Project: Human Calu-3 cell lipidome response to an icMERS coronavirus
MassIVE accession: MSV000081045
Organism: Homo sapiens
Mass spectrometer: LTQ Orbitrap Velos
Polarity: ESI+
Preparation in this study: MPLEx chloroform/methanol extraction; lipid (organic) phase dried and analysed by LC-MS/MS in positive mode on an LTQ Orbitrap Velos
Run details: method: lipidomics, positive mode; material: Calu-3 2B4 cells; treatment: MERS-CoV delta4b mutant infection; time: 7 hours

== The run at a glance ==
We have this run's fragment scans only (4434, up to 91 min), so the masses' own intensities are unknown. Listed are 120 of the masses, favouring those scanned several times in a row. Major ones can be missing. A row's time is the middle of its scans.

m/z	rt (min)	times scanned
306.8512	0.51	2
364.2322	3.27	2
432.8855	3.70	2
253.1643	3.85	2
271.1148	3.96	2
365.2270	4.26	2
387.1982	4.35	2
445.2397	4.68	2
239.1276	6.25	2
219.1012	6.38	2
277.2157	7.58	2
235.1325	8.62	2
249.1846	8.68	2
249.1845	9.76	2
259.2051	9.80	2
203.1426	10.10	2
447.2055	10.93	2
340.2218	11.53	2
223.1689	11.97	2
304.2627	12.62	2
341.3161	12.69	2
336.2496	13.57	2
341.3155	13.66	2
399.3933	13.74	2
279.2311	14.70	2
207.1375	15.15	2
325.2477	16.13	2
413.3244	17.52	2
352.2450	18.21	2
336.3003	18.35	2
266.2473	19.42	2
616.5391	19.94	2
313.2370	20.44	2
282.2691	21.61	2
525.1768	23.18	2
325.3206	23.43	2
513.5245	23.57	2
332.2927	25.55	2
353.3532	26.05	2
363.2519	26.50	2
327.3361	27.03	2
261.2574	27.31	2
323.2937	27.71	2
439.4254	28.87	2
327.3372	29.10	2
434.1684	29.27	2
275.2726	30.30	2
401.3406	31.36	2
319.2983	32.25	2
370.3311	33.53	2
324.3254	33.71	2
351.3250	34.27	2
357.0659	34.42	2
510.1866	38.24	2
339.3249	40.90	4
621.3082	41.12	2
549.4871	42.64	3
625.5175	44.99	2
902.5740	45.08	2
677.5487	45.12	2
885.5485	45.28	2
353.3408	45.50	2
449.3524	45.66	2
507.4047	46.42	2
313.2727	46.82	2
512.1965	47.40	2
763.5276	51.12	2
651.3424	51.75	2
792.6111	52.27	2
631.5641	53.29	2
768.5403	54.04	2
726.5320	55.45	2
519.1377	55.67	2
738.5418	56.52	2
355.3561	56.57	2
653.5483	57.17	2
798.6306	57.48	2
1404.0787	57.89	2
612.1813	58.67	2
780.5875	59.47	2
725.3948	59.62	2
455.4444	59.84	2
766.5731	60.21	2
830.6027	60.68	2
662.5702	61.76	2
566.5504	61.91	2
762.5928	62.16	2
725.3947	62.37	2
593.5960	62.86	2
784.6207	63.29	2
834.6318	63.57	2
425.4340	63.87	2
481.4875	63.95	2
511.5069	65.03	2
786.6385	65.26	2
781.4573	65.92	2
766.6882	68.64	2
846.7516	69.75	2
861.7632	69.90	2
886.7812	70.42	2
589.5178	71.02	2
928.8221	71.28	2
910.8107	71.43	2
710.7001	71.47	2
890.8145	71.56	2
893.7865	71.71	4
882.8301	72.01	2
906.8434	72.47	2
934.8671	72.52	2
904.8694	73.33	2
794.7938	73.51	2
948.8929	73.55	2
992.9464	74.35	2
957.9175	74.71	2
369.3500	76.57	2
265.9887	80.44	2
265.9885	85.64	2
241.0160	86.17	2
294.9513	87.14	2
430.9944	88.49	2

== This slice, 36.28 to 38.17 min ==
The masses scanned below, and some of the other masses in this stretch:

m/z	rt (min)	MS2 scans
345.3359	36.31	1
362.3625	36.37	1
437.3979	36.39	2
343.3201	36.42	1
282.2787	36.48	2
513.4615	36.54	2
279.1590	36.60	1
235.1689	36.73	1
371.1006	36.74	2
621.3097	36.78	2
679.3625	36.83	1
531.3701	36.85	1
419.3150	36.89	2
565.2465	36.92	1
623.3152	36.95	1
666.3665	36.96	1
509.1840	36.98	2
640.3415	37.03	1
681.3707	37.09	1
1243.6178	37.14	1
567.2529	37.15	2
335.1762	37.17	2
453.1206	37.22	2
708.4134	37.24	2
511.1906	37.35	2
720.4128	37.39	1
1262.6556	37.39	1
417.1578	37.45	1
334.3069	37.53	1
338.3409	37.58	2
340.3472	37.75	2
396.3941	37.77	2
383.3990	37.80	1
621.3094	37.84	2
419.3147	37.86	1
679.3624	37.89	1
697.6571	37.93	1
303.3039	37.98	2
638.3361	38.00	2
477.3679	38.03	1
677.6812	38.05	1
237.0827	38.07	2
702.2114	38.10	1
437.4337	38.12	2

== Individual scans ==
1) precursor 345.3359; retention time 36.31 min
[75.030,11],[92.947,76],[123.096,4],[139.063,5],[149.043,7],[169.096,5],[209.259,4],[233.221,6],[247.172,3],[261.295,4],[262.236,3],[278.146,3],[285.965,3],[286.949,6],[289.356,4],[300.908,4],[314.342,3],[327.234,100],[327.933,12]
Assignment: Ion formula probably C21H45O3+. This scan alone may not settle the call. Much of the strong signal is not assigned to this ion.

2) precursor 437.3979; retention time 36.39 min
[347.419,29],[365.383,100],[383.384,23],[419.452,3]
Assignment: Ion formula probably C28H53O3+. This scan alone may not settle the call. Much of the strong signal is not assigned to this ion.

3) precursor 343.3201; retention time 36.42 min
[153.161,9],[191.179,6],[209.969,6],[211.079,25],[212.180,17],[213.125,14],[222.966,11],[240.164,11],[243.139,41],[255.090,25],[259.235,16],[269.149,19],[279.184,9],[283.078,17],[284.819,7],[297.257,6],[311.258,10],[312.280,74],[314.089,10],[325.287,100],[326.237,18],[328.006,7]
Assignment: Ion formula probably C21H43O3+.

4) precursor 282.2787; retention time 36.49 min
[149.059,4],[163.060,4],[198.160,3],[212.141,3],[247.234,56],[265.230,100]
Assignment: Ion formula probably C18H36NO+. Much of the strong signal is not assigned to this ion.

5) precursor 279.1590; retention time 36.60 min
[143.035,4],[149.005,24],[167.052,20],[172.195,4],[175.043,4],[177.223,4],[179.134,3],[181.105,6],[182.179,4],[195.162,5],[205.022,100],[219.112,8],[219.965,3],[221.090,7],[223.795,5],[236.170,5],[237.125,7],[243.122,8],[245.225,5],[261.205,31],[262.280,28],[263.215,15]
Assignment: Ion formula probably C16H23O4+. This scan alone may not settle the call. Much of the strong signal is not assigned to this ion.

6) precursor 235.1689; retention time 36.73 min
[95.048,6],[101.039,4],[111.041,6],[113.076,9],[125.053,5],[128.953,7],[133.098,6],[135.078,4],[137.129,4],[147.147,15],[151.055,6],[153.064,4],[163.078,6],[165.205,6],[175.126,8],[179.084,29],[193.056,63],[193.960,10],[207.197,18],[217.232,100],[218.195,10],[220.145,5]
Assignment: Ion formula probably C15H23O2+. This scan alone may not settle the call. Much of the strong signal is not assigned to this ion.

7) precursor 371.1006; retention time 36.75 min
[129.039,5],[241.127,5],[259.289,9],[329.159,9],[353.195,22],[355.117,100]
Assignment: Likely siloxane background ion. This scan alone may not settle the call.

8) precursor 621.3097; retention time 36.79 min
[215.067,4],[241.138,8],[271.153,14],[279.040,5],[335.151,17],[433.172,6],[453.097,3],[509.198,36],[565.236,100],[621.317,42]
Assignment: Ion formula C33H51O7P2+; adduct and structure open. This scan alone may not settle the call. Much of the strong signal is not assigned to this ion.

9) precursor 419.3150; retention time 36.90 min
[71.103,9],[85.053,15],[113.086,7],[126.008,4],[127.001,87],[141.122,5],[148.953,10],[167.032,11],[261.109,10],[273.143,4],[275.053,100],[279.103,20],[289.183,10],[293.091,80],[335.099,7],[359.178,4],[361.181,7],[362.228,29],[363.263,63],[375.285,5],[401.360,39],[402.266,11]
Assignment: Ion formula C26H43O4+; adduct and structure open. This scan alone may not settle the call. Much of the strong signal is not assigned to this ion.

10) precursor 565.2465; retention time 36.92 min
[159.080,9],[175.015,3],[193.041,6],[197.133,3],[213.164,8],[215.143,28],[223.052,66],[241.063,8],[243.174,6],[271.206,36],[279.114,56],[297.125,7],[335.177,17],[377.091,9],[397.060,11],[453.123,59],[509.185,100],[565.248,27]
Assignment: Ion formula probably C29H43O7P2+.
Peak assignments: m/z 159.080 C11H11O+; m/z 213.164 C16H21+; m/z 215.143 C15H19O+; m/z 223.052 C11H12O3P+; m/z 241.063 C11H14O4P+; m/z 243.174 C17H23O+; m/z 271.206 C19H27O+; m/z 279.114 C15H20O3P+; m/z 297.125 C15H22O4P+; m/z 335.177 C19H28O3P+; m/z 377.091 C15H23O7P2+; m/z 397.060 C17H19O7P2+; m/z 453.123 C21H27O7P2+; m/z 509.185 C25H35O7P2+ loss of C4H8; m/z 565.248 C29H43O7P2+ (precursor)

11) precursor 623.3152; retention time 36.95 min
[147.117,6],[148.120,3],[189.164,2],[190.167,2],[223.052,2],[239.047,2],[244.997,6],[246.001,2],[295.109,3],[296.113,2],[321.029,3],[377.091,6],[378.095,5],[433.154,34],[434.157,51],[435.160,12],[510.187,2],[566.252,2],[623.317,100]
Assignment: Ion formula probably C33H51O7P2+. The selected precursor is its M+2 isotope peak.

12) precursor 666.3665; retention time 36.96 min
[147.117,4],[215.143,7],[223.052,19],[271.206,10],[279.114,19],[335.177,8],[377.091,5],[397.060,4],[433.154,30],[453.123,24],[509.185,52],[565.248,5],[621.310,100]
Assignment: Losses from the precursor: C2H7N to 621.310. Formula candidates: C35H58NO7P2+ 0.33.

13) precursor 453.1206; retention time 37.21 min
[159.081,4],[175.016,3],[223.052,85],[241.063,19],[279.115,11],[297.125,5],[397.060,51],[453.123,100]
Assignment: Formula candidates: C21H27O7P2+ 0.09.

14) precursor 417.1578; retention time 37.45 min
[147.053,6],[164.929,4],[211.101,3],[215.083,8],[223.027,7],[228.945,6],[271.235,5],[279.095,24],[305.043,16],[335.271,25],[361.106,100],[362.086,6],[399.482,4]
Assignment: Ion formula probably C19H31O6P2+. This scan alone may not settle the call.

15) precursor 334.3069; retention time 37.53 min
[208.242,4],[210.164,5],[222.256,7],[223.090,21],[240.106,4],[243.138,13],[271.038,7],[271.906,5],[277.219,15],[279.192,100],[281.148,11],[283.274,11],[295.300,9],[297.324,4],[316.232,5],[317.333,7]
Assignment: Ion formula probably C20H41NNaO+. This ion alone may not settle the call.

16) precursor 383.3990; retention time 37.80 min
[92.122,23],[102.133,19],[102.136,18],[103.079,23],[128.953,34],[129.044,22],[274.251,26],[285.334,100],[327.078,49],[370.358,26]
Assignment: Ion formula probably C24H51N2O+. This scan alone may not settle the call.

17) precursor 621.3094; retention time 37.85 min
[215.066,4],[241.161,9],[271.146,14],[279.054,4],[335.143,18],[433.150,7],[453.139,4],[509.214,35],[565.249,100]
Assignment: Ion C33H51O7P2+, likely [M+H]+ of C33H50O7P2; structure open. Class: Benzene and substituted derivatives. This scan alone may not settle the call.
Peak assignments: m/z 271.146 C14H24O3P+; m/z 279.054 C10H17O5P2+; m/z 335.143 C25H19O+; m/z 565.249 C29H43O7P2+ loss of C4H8
Ranked candidates for C33H50O7P2 [M+H]+: CC(C)(C)c1ccc(OP2OCC3(CO2)COP(=O)(Oc2ccc(C(C)(C)C)cc2C(C)(C)C)OC3)c(C(C)(C)C)c1 (0.29); CC(C)(C)c1ccc(OP2(=O)OCC3(CO2)COP(=O)(c2ccc(C(C)(C)C)cc2C(C)(C)C)OC3)c(C(C)(C)C)c1 (in silico) (0.03); something else (0.68)

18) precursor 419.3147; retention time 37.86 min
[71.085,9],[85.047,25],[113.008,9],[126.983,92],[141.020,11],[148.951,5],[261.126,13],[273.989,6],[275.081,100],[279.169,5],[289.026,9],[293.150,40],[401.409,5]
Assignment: Ion formula C26H43O4+; adduct and structure open. This scan alone may not settle the call. Much of the strong signal is not assigned to this ion.

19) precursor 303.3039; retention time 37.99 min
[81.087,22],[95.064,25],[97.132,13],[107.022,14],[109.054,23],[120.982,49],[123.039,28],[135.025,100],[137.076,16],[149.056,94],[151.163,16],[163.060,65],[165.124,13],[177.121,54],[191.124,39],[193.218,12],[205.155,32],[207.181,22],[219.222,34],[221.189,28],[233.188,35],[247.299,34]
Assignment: Ion formula C22H39+; adduct and structure open. This scan alone may not settle the call.

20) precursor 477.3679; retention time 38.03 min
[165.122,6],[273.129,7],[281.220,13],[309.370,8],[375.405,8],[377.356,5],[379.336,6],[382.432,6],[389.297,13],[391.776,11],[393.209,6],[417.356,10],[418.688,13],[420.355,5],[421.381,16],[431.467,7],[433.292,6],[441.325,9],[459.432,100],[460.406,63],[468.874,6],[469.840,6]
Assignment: Ion formula probably C28H49N2O4+. This scan alone may not settle the call.

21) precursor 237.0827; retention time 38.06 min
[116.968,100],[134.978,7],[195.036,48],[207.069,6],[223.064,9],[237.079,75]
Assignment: Likely inorganic or metal-containing ion.

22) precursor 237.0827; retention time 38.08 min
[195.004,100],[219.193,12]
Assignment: Likely inorganic or metal-containing ion. This scan alone may not settle the call.

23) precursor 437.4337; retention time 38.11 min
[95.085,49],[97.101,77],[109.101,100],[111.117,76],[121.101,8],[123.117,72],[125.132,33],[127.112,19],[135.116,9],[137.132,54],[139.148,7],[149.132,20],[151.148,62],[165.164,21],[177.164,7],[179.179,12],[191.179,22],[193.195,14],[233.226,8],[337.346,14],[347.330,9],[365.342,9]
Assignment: Ion C29H57O2+, likely [M+H]+ of C29H56O2; structure open.
Peak assignments: m/z 95.085 C7H11+; m/z 97.101 C7H13+; m/z 109.101 C8H13+; m/z 111.117 C8H15+; m/z 121.101 C9H13+; m/z 123.117 C9H15+; m/z 125.132 C9H17+; m/z 127.112 C8H15O+; m/z 135.116 C10H15+; m/z 137.132 C10H17+; m/z 139.148 C10H19+; m/z 149.132 C11H17+; m/z 151.148 C11H19+; m/z 165.164 C12H21+; m/z 177.164 C13H21+; m/z 179.179 C13H23+; m/z 191.179 C14H23+; m/z 193.195 C14H25+; m/z 233.226 C17H29+; m/z 337.346 C23H45O+; m/z 365.342 C24H45O2+ loss of C5H12

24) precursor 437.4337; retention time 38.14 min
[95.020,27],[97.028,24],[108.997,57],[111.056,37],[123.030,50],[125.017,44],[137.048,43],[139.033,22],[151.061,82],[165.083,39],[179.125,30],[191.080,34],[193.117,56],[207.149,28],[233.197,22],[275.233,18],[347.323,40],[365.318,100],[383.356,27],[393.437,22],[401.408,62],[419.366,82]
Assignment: Ion formula C29H57O2+; adduct and structure open. This scan alone may not settle the call. Much of the strong signal is not assigned to this ion.

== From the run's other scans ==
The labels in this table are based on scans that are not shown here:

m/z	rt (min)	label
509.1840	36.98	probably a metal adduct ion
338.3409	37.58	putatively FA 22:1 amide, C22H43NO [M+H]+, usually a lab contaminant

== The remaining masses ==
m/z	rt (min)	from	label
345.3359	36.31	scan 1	tentatively C21H45O3+ (the spectrum may be mixed)
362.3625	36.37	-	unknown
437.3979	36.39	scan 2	tentatively C28H53O3+ (the spectrum may be mixed)
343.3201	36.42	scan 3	tentatively C21H43O3+
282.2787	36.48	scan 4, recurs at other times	tentatively C18H36NO+ (the spectrum may be mixed) (perhaps background, or a peak's tail)
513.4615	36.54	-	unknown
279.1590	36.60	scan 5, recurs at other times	tentatively C16H23O4+ (the spectrum may be mixed) (perhaps background, or a peak's tail)
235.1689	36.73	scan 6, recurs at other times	tentatively C15H23O2+ (the spectrum may be mixed) (perhaps background, or a peak's tail)
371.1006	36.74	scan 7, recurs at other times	probably a siloxane background ion (perhaps background, or a peak's tail)
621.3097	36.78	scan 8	probably C33H51O7P2+ (the spectrum may be mixed)
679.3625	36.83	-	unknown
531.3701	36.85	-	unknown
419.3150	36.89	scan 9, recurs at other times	probably C26H43O4+ (the spectrum may be mixed) (perhaps background, or a peak's tail)
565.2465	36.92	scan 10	tentatively C29H43O7P2+
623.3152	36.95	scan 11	perhaps an isotope peak of C33H51O7P2+
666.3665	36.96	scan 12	unknown
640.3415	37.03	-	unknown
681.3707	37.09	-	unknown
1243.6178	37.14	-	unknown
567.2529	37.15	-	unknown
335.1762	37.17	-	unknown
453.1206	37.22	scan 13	unknown
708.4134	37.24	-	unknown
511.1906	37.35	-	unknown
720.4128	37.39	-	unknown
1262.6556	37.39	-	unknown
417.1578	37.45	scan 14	tentatively C19H31O6P2+
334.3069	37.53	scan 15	tentatively C20H41NNaO+
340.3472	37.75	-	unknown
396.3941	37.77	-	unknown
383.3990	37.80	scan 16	tentatively C24H51N2O+
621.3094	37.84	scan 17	probably C33H50O7P2 [M+H]+
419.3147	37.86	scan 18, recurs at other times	probably C26H43O4+ (the spectrum may be mixed) (perhaps background, or a peak's tail)
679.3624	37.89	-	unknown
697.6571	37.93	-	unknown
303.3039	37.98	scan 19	probably C22H39+
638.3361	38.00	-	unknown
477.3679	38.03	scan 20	tentatively C28H49N2O4+
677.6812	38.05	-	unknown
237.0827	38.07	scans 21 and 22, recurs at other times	probably an inorganic or metal-containing ion (perhaps background, or a peak's tail)
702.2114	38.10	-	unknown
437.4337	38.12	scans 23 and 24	probably C29H56O2 [M+H]+